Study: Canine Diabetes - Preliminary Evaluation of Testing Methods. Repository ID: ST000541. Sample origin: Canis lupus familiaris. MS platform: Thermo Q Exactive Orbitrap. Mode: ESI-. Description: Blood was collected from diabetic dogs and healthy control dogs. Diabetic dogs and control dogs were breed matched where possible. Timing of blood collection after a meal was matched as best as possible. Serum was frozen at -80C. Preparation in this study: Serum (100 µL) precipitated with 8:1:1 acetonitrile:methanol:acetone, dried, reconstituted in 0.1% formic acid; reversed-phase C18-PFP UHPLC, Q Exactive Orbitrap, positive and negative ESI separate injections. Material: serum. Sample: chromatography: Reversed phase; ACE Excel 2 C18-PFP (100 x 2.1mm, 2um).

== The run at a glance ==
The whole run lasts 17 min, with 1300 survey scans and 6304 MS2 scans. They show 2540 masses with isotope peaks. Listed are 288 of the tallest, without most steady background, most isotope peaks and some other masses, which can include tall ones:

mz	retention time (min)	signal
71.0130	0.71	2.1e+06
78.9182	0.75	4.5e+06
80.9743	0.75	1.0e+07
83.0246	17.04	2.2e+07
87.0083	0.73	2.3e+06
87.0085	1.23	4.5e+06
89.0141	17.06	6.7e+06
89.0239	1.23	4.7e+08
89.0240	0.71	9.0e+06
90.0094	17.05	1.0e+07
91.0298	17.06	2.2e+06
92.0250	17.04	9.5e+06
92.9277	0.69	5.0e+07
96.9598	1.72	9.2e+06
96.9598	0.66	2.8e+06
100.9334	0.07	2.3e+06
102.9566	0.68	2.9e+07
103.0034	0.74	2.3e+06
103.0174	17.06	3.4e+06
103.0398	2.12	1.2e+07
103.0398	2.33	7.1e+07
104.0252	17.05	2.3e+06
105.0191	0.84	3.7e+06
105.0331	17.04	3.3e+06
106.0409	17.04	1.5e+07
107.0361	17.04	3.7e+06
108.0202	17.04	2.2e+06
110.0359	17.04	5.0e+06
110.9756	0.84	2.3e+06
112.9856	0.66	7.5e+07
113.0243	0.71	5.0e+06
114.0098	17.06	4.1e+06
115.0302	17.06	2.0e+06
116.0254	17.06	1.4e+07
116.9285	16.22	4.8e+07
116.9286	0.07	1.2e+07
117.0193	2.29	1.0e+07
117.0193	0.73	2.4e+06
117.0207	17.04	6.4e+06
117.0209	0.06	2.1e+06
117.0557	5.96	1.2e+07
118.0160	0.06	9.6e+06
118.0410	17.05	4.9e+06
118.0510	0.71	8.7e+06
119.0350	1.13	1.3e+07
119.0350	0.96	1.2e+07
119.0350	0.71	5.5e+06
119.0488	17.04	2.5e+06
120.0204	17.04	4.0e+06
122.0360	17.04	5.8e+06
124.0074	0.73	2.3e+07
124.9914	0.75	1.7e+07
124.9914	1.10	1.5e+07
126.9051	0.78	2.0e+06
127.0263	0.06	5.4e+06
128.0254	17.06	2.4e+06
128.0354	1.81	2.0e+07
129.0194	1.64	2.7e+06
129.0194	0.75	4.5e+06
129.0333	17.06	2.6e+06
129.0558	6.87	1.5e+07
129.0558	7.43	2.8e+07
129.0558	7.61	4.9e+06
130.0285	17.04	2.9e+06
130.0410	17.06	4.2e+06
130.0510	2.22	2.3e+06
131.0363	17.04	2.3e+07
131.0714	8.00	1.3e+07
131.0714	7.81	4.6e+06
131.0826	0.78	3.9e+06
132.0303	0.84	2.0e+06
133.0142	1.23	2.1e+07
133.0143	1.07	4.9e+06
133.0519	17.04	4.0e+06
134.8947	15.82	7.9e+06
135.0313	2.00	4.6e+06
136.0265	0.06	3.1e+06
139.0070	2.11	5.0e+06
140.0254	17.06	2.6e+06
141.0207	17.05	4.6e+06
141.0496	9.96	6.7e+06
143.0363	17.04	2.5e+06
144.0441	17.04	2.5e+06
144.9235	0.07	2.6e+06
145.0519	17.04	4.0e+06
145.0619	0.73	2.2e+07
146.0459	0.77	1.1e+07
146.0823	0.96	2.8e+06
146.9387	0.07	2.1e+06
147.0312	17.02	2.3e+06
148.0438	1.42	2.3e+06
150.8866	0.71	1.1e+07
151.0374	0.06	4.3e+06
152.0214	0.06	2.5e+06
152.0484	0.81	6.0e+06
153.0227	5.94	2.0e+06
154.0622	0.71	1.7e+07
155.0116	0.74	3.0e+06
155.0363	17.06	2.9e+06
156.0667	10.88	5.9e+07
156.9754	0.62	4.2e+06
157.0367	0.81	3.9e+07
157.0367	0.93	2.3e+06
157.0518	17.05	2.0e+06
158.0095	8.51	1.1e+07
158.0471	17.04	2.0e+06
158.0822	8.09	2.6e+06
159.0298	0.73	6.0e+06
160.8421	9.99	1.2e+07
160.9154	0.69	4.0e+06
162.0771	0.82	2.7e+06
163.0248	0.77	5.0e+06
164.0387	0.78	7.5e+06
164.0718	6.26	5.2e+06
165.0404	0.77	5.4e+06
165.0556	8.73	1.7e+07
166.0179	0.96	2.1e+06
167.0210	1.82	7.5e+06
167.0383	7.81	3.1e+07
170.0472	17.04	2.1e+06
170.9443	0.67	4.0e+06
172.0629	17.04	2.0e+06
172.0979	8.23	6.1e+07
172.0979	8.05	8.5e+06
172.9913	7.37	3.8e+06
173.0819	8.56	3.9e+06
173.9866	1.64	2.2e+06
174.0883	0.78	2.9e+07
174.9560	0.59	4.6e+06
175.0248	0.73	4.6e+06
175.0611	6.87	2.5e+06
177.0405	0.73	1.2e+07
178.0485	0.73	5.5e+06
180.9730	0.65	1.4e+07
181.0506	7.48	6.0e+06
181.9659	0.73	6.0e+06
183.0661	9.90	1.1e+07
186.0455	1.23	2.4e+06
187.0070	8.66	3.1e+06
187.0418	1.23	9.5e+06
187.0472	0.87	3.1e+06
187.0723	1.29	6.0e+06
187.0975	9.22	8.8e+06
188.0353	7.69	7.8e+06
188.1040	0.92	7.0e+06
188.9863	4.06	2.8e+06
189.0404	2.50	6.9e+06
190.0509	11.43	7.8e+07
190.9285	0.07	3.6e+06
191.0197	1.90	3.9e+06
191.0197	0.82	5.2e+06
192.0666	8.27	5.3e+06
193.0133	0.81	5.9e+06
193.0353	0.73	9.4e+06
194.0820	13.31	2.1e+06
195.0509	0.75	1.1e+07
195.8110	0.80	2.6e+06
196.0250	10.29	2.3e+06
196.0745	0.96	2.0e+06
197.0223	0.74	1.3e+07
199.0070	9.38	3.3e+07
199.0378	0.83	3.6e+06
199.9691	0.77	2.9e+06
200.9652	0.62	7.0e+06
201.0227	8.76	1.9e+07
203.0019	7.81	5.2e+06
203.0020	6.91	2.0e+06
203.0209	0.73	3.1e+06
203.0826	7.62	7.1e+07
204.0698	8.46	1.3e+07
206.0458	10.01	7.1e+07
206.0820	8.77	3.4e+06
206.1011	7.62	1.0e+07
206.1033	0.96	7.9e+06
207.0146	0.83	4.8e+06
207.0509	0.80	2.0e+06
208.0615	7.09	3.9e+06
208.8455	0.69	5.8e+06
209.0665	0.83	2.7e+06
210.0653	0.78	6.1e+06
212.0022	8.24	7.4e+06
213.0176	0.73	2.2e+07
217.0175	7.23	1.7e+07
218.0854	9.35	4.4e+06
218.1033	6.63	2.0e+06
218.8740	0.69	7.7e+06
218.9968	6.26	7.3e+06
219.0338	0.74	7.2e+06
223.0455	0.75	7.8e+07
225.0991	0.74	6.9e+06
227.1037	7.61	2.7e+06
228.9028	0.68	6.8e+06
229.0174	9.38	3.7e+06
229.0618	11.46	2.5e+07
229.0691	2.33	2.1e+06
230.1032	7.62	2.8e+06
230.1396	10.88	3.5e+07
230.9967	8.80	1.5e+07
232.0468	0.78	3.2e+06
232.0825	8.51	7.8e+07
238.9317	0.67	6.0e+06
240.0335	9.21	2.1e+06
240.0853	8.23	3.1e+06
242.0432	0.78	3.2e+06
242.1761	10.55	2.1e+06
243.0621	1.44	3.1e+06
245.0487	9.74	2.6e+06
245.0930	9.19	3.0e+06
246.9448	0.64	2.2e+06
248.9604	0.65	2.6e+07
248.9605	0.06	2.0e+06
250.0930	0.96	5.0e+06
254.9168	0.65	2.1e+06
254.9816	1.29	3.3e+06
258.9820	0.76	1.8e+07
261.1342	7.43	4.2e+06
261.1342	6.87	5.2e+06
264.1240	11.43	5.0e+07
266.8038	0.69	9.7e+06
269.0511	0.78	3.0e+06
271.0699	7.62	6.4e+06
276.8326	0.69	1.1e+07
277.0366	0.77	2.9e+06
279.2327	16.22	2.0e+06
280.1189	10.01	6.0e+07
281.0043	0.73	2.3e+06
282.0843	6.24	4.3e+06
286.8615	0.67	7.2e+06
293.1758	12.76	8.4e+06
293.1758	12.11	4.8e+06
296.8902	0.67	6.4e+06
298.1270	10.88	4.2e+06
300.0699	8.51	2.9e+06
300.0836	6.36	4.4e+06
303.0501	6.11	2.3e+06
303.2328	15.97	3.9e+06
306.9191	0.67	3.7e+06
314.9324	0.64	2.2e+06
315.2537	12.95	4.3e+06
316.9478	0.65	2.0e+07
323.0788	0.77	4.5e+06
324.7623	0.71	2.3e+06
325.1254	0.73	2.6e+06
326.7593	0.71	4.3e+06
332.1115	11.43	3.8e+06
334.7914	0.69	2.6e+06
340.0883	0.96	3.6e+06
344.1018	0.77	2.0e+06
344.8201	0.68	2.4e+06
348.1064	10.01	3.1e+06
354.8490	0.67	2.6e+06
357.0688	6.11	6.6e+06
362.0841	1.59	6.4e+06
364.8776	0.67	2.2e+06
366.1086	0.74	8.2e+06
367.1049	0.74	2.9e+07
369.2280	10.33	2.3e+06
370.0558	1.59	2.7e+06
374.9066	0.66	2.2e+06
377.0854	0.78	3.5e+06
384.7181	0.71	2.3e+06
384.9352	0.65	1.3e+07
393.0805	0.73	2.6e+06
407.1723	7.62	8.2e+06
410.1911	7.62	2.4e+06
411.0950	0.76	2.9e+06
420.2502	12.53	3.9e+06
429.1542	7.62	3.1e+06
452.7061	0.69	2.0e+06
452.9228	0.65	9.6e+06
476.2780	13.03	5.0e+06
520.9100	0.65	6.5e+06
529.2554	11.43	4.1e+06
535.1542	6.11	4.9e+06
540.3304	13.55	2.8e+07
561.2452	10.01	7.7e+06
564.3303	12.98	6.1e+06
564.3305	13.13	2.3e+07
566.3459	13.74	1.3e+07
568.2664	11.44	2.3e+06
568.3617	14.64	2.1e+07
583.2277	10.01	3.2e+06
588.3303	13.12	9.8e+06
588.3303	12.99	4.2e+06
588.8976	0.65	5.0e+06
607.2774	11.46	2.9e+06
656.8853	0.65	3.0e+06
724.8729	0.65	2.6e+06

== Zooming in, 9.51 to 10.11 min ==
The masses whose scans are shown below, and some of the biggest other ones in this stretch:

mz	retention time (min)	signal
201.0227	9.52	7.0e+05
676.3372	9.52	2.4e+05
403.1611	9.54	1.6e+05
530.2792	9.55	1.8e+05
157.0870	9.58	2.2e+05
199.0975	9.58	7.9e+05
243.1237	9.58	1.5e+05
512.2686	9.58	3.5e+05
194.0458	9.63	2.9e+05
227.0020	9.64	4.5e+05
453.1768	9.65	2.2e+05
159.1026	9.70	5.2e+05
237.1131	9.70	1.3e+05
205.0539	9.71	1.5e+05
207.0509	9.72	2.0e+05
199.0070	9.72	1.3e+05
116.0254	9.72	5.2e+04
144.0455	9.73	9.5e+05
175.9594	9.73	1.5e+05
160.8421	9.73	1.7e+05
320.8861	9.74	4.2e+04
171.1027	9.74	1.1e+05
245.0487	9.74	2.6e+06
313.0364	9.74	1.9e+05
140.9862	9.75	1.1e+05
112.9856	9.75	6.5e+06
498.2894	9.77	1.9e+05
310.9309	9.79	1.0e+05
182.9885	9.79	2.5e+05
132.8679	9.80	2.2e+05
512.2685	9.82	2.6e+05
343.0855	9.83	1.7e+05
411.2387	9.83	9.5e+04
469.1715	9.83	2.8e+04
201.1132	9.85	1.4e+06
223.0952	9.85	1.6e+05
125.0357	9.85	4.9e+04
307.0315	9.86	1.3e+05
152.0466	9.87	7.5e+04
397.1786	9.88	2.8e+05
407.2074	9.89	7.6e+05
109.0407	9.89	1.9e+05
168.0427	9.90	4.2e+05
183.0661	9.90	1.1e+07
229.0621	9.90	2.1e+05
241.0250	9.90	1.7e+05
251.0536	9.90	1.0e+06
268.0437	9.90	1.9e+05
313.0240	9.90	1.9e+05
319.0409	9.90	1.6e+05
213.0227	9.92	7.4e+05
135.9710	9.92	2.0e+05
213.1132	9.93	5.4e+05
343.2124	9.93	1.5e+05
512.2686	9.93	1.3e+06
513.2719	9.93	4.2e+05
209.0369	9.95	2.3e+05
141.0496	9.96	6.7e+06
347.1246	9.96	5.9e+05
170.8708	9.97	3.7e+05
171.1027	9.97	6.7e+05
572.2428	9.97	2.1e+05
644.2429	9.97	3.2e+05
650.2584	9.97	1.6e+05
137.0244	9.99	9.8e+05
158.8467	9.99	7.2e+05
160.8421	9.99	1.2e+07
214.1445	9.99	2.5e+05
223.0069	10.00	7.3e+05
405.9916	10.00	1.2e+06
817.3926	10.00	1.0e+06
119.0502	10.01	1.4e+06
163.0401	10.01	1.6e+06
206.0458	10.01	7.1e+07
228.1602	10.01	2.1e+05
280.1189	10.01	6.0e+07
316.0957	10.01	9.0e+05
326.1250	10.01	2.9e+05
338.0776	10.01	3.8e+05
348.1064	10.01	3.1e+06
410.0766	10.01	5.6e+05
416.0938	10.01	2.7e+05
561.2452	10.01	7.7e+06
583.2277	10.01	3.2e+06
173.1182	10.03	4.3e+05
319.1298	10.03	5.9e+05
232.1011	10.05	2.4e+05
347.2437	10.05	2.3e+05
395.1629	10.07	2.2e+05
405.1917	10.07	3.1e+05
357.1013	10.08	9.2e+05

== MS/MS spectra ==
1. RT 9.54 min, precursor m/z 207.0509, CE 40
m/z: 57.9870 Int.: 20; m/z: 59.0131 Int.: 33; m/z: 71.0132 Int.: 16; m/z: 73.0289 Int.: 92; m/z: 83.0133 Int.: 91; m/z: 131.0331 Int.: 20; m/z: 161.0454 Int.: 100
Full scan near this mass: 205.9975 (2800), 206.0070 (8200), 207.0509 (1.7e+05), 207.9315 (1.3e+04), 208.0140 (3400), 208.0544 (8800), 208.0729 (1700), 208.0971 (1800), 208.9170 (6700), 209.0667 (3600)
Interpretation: Ion formula C7H11O7-; adduct and structure open.
Annotated peaks: 59.0131 C2H3O2- loss of C5H8O5 | 71.0132 C3H3O2- loss of C4H8O5 | 73.0289 C3H5O2- loss of C4H6O5 | 83.0133 C4H3O2- loss of C3H8O5 | 161.0454 C6H9O5- loss of CH2O2

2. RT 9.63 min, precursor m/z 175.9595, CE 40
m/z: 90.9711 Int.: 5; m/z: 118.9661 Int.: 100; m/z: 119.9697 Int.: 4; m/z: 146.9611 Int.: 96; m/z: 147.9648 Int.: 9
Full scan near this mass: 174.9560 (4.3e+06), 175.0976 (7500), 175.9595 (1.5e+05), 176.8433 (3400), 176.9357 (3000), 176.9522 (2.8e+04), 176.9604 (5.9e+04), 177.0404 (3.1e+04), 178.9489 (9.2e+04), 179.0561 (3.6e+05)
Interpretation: Likely inorganic or metal-containing ion.

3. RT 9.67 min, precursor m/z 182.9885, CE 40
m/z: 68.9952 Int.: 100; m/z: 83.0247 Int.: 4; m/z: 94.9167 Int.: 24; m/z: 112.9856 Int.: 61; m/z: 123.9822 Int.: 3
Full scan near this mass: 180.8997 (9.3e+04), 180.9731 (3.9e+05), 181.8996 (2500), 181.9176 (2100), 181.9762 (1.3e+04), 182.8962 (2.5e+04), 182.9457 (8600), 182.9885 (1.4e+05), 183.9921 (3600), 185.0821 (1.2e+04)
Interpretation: Ion formula C3HF6O2-; adduct and structure open. Class: Organooxygen compounds.
Annotated peaks: 68.9952 CF3- loss of C2HF3O2 | 112.9856 C2F3O2- loss of CHF3

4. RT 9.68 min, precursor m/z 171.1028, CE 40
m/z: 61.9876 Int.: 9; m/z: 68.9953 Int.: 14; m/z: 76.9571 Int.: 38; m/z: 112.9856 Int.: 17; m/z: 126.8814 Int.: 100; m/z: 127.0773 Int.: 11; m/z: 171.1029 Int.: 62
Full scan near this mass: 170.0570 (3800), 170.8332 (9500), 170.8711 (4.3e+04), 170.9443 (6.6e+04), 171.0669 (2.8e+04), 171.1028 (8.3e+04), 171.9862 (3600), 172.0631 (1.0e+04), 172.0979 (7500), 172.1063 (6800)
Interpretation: Tentative composition C9H15O3-. This spectrum alone may not be enough to confirm it. Much of the strong signal is not assigned to this ion. The spectrum may be mixed.

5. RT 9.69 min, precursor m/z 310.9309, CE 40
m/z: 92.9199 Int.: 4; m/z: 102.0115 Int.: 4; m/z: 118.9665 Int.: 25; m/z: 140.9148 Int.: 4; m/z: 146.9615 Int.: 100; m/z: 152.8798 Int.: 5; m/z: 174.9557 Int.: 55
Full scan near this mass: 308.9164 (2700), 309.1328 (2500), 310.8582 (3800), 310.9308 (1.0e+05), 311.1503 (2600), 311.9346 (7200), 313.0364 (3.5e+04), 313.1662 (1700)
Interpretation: Likely inorganic or metal-containing ion. This scan alone may not settle the call.

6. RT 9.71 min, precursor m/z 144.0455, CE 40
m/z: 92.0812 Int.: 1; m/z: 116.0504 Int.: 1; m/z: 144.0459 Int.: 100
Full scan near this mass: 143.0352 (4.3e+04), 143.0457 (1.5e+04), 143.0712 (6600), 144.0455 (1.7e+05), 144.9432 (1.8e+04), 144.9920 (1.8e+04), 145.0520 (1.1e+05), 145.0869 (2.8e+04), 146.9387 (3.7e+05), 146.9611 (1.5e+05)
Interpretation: Likely formula C9H7NO ([M-H]-, ion C9H6NO-).
Annotated peaks: 116.0504 C8H6N- loss of CO | 144.0459 C9H6NO- precursor

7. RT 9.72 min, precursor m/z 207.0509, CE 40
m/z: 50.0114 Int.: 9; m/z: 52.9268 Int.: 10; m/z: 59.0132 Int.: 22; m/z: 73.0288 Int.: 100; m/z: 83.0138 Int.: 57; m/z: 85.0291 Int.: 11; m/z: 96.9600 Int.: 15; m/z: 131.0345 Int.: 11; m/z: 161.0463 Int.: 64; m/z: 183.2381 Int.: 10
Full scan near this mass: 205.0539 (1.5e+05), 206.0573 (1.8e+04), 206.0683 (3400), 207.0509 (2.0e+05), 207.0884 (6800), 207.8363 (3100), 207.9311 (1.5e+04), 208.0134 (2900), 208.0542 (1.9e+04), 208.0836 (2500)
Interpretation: Ion formula C7H11O7-; adduct and structure open.
Annotated peaks: 59.0132 C2H3O2- loss of C5H8O5 | 73.0288 C3H5O2- loss of C4H6O5 | 83.0138 C4H3O2- loss of C3H8O5 | 85.0291 C4H5O2- loss of C3H6O5 | 131.0345 C5H7O4- loss of C2H4O3 | 161.0463 C6H9O5- loss of CH2O2

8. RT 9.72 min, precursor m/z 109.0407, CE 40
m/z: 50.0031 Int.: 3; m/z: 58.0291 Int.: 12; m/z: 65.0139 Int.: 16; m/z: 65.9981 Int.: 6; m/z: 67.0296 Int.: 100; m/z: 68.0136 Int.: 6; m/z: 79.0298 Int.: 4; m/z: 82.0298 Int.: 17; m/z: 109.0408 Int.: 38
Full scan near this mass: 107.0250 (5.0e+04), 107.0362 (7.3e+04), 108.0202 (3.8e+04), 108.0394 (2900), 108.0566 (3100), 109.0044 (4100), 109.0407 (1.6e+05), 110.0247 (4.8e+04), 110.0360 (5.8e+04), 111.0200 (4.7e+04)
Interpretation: Likely formula C5H6N2O ([M-H]-, ion C5H5N2O-).
Annotated peaks: 65.0139 C3HN2- loss of C2H4O | 65.9981 C3NO- loss of C2H5N | 67.0296 C3H3N2- loss of C2H2O | 68.0136 C3H2NO- loss of C2H3N | 82.0298 C4H4NO- loss of HCN | 109.0408 C5H5N2O- precursor
Possible structures for C5H6N2O [M-H]- (probability): N-[(Z)-2-cyanoethenyl]acetamide, CC(=O)NC=CC#N: 31% | N-(1-cyanoethenyl)acetamide, C=C(C#N)NC(C)=O: 12% | 1-Acetylimidazole, CC(=O)n1ccnc1: 4% | other: 53%

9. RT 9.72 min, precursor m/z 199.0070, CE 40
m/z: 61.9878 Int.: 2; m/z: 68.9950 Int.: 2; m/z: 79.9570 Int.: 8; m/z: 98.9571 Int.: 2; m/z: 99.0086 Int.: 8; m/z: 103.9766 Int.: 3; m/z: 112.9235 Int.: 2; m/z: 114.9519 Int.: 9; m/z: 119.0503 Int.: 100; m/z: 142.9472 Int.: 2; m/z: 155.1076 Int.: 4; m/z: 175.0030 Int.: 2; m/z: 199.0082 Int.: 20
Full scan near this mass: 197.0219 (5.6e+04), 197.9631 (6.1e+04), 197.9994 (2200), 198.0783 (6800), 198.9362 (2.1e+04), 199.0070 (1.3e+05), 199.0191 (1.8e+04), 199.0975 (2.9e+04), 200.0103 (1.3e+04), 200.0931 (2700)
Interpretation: Tentative composition C8H7O4S-. Another ion of the same compound would help confirm this.
Annotated peaks: 99.0086 C4H3O3- loss of C4H4OS | 119.0503 C8H7O- loss of SO3 | 199.0082 C8H7O4S- precursor

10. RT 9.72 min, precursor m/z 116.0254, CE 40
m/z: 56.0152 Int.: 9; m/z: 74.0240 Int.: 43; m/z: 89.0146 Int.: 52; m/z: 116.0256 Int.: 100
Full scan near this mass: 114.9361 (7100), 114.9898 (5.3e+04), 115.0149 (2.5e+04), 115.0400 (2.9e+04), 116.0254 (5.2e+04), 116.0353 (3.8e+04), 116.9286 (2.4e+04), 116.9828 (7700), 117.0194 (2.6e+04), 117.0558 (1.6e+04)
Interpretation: Likely formula C6H3N3 ([M-H]-, ion C6H2N3-).

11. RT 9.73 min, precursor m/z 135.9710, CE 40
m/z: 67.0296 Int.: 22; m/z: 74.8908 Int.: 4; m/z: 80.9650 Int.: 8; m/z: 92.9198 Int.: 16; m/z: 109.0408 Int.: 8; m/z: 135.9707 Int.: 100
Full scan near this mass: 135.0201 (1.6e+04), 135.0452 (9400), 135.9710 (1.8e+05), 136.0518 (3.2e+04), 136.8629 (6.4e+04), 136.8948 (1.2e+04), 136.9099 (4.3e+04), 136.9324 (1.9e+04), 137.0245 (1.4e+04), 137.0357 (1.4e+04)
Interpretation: Likely formula C2H3NO4S ([M-H]-, ion C2H2NO4S-).

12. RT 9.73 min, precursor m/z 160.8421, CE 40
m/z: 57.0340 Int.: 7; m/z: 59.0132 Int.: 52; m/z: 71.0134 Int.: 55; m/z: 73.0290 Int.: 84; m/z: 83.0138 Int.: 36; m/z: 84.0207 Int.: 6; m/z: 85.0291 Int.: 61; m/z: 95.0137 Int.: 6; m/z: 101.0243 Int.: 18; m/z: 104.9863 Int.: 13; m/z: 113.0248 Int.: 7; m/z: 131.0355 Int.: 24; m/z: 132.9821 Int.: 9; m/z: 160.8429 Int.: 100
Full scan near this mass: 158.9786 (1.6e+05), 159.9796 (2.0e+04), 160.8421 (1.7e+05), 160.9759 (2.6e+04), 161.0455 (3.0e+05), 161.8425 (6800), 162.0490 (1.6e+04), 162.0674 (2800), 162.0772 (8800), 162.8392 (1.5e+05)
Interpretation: Unknown. The spectrum may be mixed.

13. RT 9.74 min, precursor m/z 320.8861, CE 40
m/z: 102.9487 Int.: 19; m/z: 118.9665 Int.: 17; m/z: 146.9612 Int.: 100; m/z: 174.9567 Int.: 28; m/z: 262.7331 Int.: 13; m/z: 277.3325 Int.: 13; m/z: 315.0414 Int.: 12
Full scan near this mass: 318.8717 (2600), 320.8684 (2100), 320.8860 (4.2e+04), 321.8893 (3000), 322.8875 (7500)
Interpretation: Likely inorganic or metal-containing ion.

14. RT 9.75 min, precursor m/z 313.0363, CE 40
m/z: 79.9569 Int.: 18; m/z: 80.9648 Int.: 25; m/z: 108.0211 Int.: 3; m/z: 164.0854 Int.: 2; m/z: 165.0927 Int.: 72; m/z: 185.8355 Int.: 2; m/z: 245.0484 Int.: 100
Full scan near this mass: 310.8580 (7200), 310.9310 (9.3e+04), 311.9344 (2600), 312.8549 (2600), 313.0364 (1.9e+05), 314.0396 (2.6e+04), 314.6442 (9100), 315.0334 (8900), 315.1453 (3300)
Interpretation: Likely formula C10H14O5S ([M-H+HCOONa]-, ion C11H14NaO7S-). Another ion of the same compound would help confirm this.
Annotated peaks: 80.9648 HO3S- | 165.0927 C10H13O2- loss of CHNaO5S | 245.0484 C10H13O5S- loss of CHNaO2

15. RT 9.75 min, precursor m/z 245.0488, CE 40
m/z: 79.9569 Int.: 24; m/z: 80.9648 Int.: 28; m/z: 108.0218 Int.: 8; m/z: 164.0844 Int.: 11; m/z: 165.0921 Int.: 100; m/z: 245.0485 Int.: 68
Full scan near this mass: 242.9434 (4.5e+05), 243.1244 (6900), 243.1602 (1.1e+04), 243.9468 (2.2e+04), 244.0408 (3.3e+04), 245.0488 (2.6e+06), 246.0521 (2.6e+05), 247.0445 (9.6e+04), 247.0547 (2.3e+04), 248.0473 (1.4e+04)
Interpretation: Comes out with scan 14, and the two masses fit one molecule, C10H14O5S, as [M-H+HCOONa]- there and [M-H]- here. The ion is then C10H13O5S-.
Annotated peaks: 80.9648 HO3S- loss of C10H12O2 | 164.0844 C10H12O2-• | 165.0921 C10H13O2- loss of SO3 | 245.0485 C10H13O5S- precursor

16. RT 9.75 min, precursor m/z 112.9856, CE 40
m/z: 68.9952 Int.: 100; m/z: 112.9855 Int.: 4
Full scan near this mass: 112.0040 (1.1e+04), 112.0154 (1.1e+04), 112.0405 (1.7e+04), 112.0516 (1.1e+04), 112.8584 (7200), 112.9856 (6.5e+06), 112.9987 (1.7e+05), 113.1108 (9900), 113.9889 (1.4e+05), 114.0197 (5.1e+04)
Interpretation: [M-H]- of C2HF3O2, probably Trifluoroacetic acid, O=C(O)C(F)(F)F. Class: Carboxylic acids and derivatives.
Annotated peaks: 68.9952 CF3- loss of CO2 | 112.9855 C2F3O2- precursor
Possible structures for C2HF3O2 [M-H]- (probability): Trifluoroacetic acid, O=C(O)C(F)(F)F: 81% | other: 19%

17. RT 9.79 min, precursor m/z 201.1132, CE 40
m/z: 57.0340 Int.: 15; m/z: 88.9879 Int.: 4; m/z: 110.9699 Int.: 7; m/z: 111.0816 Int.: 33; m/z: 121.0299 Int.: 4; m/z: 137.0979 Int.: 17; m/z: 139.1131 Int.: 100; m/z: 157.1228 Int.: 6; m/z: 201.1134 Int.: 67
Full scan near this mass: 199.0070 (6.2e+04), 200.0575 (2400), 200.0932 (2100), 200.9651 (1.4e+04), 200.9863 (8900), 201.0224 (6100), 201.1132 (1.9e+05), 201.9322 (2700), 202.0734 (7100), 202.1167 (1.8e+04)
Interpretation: Likely formula C10H18O4 ([M-H]-, ion C10H17O4-). Class: Fatty Acyls.
Annotated peaks: 57.0340 C3H5O- loss of C7H12O3 | 111.0816 C7H11O- loss of C3H6O3 | 121.0299 C7H5O2- | 137.0979 C9H13O- loss of CH2O2 + H2O | 139.1131 C9H15O- loss of CH2O3 | 157.1228 C9H17O2- loss of CO2 | 201.1134 C10H17O4- precursor
Possible structures for C10H18O4 [M-H]- (probability): Sebacic acid, O=C(O)CCCCCCCCC(=O)O: 25% | 4,5-dimethyloctanedioic acid, CC(CCC(=O)O)C(C)CCC(=O)O: 5% | other: 70%

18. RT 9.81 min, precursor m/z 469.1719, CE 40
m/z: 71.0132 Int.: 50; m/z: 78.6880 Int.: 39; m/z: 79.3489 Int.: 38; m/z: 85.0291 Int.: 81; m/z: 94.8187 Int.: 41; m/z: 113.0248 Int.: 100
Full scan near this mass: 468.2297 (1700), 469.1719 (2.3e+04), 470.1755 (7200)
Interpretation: Ion formula C22H29O11-; adduct and structure open.
Annotated peaks: 71.0132 C3H3O2- | 85.0291 C4H5O2- | 113.0248 C5H5O3-

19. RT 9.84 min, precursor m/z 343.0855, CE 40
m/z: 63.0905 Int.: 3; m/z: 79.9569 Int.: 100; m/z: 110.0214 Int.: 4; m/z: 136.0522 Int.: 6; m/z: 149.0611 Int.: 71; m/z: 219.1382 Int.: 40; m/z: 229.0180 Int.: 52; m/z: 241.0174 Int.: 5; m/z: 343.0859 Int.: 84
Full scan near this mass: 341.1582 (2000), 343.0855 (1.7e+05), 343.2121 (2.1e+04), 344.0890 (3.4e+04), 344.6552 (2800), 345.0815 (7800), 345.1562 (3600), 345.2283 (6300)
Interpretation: Likely formula C15H20O7S ([M-H]-, ion C15H19O7S-).
Annotated peaks: 149.0611 C9H9O2- loss of C6H10O5S | 219.1382 C14H19O2- loss of CO5S | 229.0180 C9H9O5S- loss of C6H10O2 | 241.0174 C10H9O5S- loss of C5H10O2 | 343.0859 C15H19O7S- precursor
Possible structures for C15H20O7S [M-H]- (probability): gamma-CEHC sulfate, Cc1c(OS(=O)(=O)O)cc2c(c1C)OC(C)(CCC(=O)O)CC2: 50% | other: 50%

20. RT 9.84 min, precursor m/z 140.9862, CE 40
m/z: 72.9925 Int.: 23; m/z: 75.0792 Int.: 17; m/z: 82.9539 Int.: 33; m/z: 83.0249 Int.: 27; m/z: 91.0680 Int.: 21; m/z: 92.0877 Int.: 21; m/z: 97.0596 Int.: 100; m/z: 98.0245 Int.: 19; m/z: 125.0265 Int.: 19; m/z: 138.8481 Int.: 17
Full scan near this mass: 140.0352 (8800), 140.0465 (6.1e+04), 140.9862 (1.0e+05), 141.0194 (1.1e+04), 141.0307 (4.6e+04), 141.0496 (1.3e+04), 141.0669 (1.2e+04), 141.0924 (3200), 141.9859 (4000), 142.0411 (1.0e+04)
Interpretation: Unassigned.

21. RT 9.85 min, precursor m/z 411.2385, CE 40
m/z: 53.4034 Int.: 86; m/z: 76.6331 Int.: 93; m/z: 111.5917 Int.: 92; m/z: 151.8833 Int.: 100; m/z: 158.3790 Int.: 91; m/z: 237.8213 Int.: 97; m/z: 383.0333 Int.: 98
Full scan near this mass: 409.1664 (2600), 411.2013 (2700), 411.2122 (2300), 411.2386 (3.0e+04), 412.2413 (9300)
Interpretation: Tentative composition C22H35O7-. Much of the strong signal is not assigned to this ion.

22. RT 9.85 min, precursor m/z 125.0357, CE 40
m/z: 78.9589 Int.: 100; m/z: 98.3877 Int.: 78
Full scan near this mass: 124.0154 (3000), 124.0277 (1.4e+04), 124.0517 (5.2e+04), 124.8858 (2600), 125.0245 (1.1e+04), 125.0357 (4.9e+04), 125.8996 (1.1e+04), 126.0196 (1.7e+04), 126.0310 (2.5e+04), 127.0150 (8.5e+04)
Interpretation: Ion formula C5H5N2O2-; adduct and structure open. This scan alone may not settle the call. Much of the strong signal is not assigned to this ion.

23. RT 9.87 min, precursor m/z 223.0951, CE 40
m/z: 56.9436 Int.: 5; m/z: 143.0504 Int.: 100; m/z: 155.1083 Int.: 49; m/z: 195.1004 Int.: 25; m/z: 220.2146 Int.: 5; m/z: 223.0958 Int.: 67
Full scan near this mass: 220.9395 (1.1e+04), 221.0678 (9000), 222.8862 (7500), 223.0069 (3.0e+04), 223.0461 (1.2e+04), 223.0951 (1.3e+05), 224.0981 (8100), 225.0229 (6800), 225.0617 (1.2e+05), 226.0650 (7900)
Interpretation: Appears at about the same time as scan 17, and together they fit one molecule, C10H18O4, as [M-H]- there and [M+Na-2H]- here. So this ion is probably C10H16NaO4-.

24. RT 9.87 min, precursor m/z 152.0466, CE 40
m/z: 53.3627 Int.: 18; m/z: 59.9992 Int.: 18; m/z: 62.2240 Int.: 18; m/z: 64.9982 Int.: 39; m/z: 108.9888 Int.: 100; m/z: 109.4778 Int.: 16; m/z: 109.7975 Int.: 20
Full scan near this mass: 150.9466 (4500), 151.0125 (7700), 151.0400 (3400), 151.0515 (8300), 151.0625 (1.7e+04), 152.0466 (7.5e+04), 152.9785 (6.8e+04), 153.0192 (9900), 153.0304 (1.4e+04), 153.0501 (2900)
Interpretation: Tentative composition C6H6N3O2-. Much of the strong signal is not assigned to this ion.

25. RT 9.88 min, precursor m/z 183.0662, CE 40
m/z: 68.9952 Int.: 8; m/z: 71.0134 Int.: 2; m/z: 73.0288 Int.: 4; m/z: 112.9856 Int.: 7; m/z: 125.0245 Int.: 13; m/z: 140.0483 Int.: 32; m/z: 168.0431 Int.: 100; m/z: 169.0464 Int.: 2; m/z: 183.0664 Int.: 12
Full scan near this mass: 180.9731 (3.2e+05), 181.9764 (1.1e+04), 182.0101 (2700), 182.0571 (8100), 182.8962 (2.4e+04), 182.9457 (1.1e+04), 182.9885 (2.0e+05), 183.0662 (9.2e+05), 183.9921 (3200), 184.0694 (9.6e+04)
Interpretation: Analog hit: 1-(2,4-Dihydroxy-6-methoxyphenyl)ethan-1-one | COc1cc(O)cc(O)c1C(C)=O | [M-H]- | delta +2.0157 | +H2. That gives C9H12O4 ([M-H]-). The link is tentative.
Annotated peaks: 71.0134 C3H3O2- loss of C6H8O2 | 125.0245 C6H5O3- loss of C3H6O | 140.0483 C7H8O3-• | 168.0431 C8H8O4-• | 183.0664 C9H11O4- precursor

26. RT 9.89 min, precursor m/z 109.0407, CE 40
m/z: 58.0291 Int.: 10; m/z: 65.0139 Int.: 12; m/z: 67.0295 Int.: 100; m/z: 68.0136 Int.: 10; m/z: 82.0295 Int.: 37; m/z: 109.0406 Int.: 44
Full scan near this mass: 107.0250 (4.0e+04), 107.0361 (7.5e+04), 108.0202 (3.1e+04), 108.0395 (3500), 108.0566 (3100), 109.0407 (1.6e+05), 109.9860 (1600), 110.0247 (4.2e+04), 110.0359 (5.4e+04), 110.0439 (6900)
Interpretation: Likely formula C5H6N2O ([M-H]-, ion C5H5N2O-).
Annotated peaks: 65.0139 C3HN2- loss of C2H4O | 67.0295 C3H3N2- loss of C2H2O | 68.0136 C3H2NO- loss of C2H3N | 82.0295 C4H4NO- loss of HCN | 109.0406 C5H5N2O- precursor
Possible structures for C5H6N2O [M-H]- (probability): N-[(Z)-2-cyanoethenyl]acetamide, CC(=O)NC=CC#N: 30% | N-(1-cyanoethenyl)acetamide, C=C(C#N)NC(C)=O: 12% | 1-Acetylimidazole, CC(=O)n1ccnc1: 4% | other: 54%

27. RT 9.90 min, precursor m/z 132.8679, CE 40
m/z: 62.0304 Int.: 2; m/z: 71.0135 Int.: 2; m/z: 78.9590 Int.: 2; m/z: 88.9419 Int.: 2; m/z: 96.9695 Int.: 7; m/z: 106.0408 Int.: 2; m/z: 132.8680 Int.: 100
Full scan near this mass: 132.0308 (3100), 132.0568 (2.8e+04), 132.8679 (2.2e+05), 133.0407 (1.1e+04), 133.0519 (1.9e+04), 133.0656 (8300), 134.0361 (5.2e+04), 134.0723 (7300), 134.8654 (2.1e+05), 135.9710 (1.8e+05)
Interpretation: Unknown.

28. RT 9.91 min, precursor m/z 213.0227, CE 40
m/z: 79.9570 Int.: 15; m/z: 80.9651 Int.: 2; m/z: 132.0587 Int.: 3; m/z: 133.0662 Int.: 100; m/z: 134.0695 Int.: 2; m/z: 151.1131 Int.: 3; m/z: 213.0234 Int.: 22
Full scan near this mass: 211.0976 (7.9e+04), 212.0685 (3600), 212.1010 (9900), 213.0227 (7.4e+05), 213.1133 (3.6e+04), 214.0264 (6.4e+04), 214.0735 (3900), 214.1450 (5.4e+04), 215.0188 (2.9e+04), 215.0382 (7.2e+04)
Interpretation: Likely formula C9H10O4S ([M-H]-, ion C9H9O4S-). Class: Organic sulfuric acids and derivatives.
Annotated peaks: 133.0662 C9H9O- loss of SO3 | 213.0234 C9H9O4S- precursor
Possible structures for C9H10O4S [M-H]- (probability): (4-prop-1-enylphenyl) hydrogen sulfate, CC=Cc1ccc(OS(=O)(=O)O)cc1 (in silico): 13% | other: 87%

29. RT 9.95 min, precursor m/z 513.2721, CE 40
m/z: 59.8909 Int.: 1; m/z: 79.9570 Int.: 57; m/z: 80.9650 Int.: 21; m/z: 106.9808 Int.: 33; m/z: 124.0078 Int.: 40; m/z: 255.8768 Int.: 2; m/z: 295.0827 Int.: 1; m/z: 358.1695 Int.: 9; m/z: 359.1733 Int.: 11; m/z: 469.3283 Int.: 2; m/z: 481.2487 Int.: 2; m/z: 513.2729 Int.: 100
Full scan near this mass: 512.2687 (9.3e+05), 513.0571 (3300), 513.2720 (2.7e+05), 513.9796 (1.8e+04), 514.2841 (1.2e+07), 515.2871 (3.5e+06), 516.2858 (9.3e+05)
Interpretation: Likely formula C26H43NO7S ([M-H]-, ion C26H42NO7S-). What was isolated is the M+1 isotope of that ion.

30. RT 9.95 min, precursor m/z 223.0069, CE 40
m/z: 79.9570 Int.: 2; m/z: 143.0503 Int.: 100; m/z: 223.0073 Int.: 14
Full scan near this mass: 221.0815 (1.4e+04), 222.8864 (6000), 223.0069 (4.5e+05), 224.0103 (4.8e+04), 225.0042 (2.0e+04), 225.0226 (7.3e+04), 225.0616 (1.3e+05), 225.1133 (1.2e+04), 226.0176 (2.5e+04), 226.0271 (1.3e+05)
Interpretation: Likely formula C10H8O4S ([M-H]-, ion C10H7O4S-). Class: Naphthalenes.
Annotated peaks: 143.0503 C10H7O- loss of SO3 | 223.0073 C10H7O4S- precursor
Possible structures for C10H8O4S [M-H]- (probability): 2-naphthyl sulfate, O=S(=O)(O)Oc1ccc2ccccc2c1: 19% | naphthalen-1-yl hydrogen sulfate, O=S(=O)(O)Oc1cccc2ccccc12: 9% | other: 72%

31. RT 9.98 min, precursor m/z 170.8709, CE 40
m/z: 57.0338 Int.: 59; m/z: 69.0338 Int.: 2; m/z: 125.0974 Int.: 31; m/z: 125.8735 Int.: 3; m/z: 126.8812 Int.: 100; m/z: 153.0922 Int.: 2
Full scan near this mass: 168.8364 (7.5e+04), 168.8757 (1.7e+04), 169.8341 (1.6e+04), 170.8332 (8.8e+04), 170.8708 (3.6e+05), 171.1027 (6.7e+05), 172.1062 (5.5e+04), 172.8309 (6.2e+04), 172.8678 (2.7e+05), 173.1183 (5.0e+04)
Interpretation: Likely inorganic or metal-containing ion. The spectrum may be mixed.

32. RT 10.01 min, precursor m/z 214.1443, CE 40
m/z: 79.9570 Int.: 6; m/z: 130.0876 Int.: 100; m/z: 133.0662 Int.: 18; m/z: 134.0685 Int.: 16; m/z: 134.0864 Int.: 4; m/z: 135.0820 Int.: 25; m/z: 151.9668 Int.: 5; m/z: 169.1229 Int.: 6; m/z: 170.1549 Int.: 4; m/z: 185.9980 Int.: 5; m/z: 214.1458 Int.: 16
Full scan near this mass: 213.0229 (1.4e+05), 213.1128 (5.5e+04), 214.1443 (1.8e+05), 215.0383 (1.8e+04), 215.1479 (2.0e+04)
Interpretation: Likely formula C11H21NO3 ([M-H]-, ion C11H20NO3-). Class: Carboxylic acids and derivatives.
Annotated peaks: 130.0876 C6H12NO2- loss of C5H8O | 133.0662 C9H9O- | 135.0820 C9H11O- | 169.1229 C10H17O2- loss of CH3NO | 170.1549 C10H20NO- loss of CO2 | 214.1458 C11H20NO3- precursor

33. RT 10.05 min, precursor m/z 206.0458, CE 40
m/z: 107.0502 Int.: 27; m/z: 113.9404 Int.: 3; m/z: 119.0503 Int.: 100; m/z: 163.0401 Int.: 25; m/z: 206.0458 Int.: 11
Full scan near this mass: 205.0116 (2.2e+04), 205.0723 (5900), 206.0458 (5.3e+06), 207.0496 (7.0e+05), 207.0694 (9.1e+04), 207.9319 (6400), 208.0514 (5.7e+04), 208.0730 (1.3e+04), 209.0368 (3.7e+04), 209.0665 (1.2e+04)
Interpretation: Ion formula C10H8NO4-; adduct and structure open.
Annotated peaks: 107.0502 C7H7O- loss of C3HNO3 | 119.0503 C8H7O- loss of C2HNO3 | 163.0401 C9H7O3- loss of HNCO | 206.0458 C10H8NO4- precursor

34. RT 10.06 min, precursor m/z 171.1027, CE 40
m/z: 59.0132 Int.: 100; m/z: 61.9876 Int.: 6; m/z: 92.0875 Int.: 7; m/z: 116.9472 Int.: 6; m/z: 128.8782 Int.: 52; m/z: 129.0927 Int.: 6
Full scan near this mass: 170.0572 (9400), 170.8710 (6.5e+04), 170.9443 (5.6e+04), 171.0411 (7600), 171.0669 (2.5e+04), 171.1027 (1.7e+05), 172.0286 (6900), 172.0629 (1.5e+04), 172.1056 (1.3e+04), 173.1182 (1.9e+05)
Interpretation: Ion formula C9H15O3-; adduct and structure open.
Annotated peaks: 59.0132 C2H3O2- loss of C7H12O | 129.0927 C7H13O2- loss of C2H2O

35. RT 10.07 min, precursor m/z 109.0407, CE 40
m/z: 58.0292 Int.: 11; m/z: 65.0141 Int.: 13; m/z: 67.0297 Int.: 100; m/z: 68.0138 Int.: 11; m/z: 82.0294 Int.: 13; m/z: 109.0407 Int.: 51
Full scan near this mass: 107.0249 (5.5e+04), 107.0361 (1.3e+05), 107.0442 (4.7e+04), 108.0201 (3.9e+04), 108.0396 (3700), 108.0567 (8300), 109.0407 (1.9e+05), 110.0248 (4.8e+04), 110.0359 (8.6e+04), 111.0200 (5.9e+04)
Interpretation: Likely formula C5H6N2O ([M-H]-, ion C5H5N2O-).
Annotated peaks: 65.0141 C3HN2- loss of C2H4O | 67.0297 C3H3N2- loss of C2H2O | 68.0138 C3H2NO- loss of C2H3N | 82.0294 C4H4NO- loss of HCN | 109.0407 C5H5N2O- precursor
Possible structures for C5H6N2O [M-H]- (probability): N-[(Z)-2-cyanoethenyl]acetamide, CC(=O)NC=CC#N: 43% | N-(1-cyanoethenyl)acetamide, C=C(C#N)NC(C)=O: 8% | other: 49%

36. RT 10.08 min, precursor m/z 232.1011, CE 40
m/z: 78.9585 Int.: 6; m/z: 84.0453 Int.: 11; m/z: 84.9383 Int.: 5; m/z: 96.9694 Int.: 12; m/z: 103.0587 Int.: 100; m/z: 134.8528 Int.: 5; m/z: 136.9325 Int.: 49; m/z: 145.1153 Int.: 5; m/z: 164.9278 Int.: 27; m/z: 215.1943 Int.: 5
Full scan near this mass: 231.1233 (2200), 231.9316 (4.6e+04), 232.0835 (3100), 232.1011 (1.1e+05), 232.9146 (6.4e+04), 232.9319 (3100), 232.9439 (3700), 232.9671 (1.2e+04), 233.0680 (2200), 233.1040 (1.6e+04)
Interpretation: Likely formula C10H19NO3S ([M-H]-, ion C10H18NO3S-). Class: Carboxylic acids and derivatives.
Annotated peaks: 84.0453 C4H6NO- loss of C6H12O2S | 103.0587 C5H11S- loss of C5H7NO3
Possible structures for C10H19NO3S [M-H]- (probability): 2-acetamido-3-(3-methylbutylsulfanyl)propanoic acid, CC(=O)NC(CSCCC(C)C)C(=O)O: 5% | 2-acetamido-3-(2-methylbutylsulfanyl)propanoic acid, CCC(C)CSCC(NC(C)=O)C(=O)O: 4% | 2-acetamido-3-pentylsulfanylpropanoic acid, CCCCCSCC(NC(C)=O)C(=O)O: 3% | other: 88%

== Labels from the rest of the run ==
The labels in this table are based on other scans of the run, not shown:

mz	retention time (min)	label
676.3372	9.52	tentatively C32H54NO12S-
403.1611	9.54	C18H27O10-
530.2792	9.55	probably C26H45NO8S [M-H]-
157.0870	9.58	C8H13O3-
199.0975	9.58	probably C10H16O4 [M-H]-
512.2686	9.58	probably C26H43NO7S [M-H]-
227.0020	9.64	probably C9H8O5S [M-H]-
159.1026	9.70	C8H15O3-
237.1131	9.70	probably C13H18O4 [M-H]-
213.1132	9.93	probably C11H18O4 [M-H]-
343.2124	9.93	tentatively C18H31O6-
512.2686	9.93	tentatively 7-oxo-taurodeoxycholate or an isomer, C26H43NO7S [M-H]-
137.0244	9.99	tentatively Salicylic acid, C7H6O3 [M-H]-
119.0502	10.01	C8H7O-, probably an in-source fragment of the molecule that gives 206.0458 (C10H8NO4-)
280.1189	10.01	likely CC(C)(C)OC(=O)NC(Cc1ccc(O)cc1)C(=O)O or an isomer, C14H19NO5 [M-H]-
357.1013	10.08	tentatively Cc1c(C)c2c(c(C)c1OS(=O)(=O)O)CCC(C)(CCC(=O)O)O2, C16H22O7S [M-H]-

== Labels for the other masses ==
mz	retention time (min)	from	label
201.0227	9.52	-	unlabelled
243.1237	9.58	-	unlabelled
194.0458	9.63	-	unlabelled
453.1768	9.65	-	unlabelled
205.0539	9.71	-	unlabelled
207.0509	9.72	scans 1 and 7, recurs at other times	C7H11O7- (perhaps background, or a peak's tail)
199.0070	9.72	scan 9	tentatively C8H7O4S-
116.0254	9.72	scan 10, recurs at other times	probably C6H3N3 [M-H]- (perhaps background, or a peak's tail)
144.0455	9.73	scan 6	probably C9H7NO [M-H]-
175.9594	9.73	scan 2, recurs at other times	probably an inorganic or metal-containing ion (perhaps background, or a peak's tail)
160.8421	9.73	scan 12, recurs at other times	unlabelled (perhaps background, or a peak's tail)
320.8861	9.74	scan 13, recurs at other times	probably an inorganic or metal-containing ion (perhaps background, or a peak's tail)
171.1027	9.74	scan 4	tentatively C9H15O3- (the spectrum may be mixed)
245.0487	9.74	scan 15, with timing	probably [M-H]- of the molecule that gives 313.0364 (C10H14O5S)
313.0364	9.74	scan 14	probably C10H14O5S [M-H+HCOONa]-
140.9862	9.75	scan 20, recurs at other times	unlabelled (perhaps background, or a peak's tail)
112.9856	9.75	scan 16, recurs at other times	likely Trifluoroacetic acid, C2HF3O2 [M-H]-, usually a lab contaminant (perhaps background, or a peak's tail)
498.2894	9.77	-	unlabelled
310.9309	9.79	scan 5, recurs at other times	probably an inorganic or metal-containing ion (perhaps background, or a peak's tail)
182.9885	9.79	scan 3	C3HF6O2-
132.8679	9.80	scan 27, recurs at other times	unlabelled (perhaps background, or a peak's tail)
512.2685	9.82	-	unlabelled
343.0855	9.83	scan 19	probably C15H20O7S [M-H]-
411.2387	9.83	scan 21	tentatively C22H35O7- (the spectrum may be mixed)
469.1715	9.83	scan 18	C22H29O11-
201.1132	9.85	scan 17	probably C10H18O4 [M-H]-
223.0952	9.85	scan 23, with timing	probably [M+Na-2H]- of the molecule that gives 201.1132 (C10H18O4)
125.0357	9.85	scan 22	probably C5H5N2O2- (the spectrum may be mixed)
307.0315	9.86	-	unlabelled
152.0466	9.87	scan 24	tentatively C6H6N3O2- (the spectrum may be mixed)
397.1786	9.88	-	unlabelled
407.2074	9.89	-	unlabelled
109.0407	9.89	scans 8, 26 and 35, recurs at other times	probably C5H6N2O [M-H]- (perhaps background, or a peak's tail)
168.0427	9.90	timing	probably an in-source fragment of the molecule that gives 183.0661 (C9H12O4)
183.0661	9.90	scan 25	probably C9H12O4 [M-H]-
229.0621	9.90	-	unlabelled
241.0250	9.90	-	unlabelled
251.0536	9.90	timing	probably [M-H+HCOONa]- of the molecule that gives 183.0661 (C9H12O4)
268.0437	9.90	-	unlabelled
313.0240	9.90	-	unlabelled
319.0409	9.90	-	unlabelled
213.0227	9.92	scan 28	probably C9H10O4S [M-H]-
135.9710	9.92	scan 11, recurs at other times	probably C2H3NO4S [M-H]- (perhaps background, or a peak's tail)
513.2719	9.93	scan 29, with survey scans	probably an isotope peak of 512.2686
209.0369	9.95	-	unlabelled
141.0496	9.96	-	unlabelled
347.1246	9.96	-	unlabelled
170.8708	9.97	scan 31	probably an inorganic or metal-containing ion
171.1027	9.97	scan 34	C9H15O3-
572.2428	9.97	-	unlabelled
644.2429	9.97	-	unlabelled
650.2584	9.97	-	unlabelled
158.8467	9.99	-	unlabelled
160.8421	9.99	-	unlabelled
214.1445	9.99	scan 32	probably C11H21NO3 [M-H]-
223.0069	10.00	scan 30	probably C10H8O4S [M-H]-
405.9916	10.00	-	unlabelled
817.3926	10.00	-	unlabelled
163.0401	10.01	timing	probably an in-source fragment of the molecule that gives 206.0458 (C10H8NO4-)
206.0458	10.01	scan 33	C10H8NO4-
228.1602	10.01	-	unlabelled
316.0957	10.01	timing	probably [M+Cl]- of the molecule that gives 280.1189 (likely CC(C)(C)OC(=O)NC(Cc1ccc(O)cc1)C(=O)O or an isomer)
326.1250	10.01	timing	probably [M+HCOO]- of the molecule that gives 280.1189 (likely CC(C)(C)OC(=O)NC(Cc1ccc(O)cc1)C(=O)O or an isomer)
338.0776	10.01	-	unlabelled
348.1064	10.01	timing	probably [M-H+HCOONa]- of the molecule that gives 280.1189 (likely CC(C)(C)OC(=O)NC(Cc1ccc(O)cc1)C(=O)O or an isomer)
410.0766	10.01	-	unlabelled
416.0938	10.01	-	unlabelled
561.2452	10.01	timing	probably [2M-H]- of the molecule that gives 280.1189 (likely CC(C)(C)OC(=O)NC(Cc1ccc(O)cc1)C(=O)O or an isomer)
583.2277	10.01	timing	probably [2M+Na-2H]- of the molecule that gives 280.1189 (likely CC(C)(C)OC(=O)NC(Cc1ccc(O)cc1)C(=O)O or an isomer)
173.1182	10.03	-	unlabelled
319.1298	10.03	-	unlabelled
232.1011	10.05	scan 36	probably C10H19NO3S [M-H]-
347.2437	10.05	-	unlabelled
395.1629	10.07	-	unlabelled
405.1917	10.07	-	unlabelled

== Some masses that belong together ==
- At 9.74 min, 2 masses probably come from one molecule, C10H14O5S: 313.0364 [M-H+HCOONa]- and 245.0487 [M-H]-.
- At 9.85 min, 2 masses probably come from one molecule, C10H18O4: 201.1132 [M-H]- and 223.0952 [M+Na-2H]-.
- At 9.90 min, 3 masses probably come from one molecule, C9H12O4: 183.0661 [M-H]-, 251.0536 [M-H+HCOONa]- and 168.0427 fragment.
- At 10.01 min, 6 masses probably come from one molecule, likely CC(C)(C)OC(=O)NC(Cc1ccc(O)cc1)C(=O)O or an isomer (C14H19NO5): 280.1189 [M-H]-, 326.1250 [M+HCOO]-, 316.0957 [M+Cl]-, 348.1064 [M-H+HCOONa]-, 561.2452 [2M-H]- and 583.2277 [2M+Na-2H]-.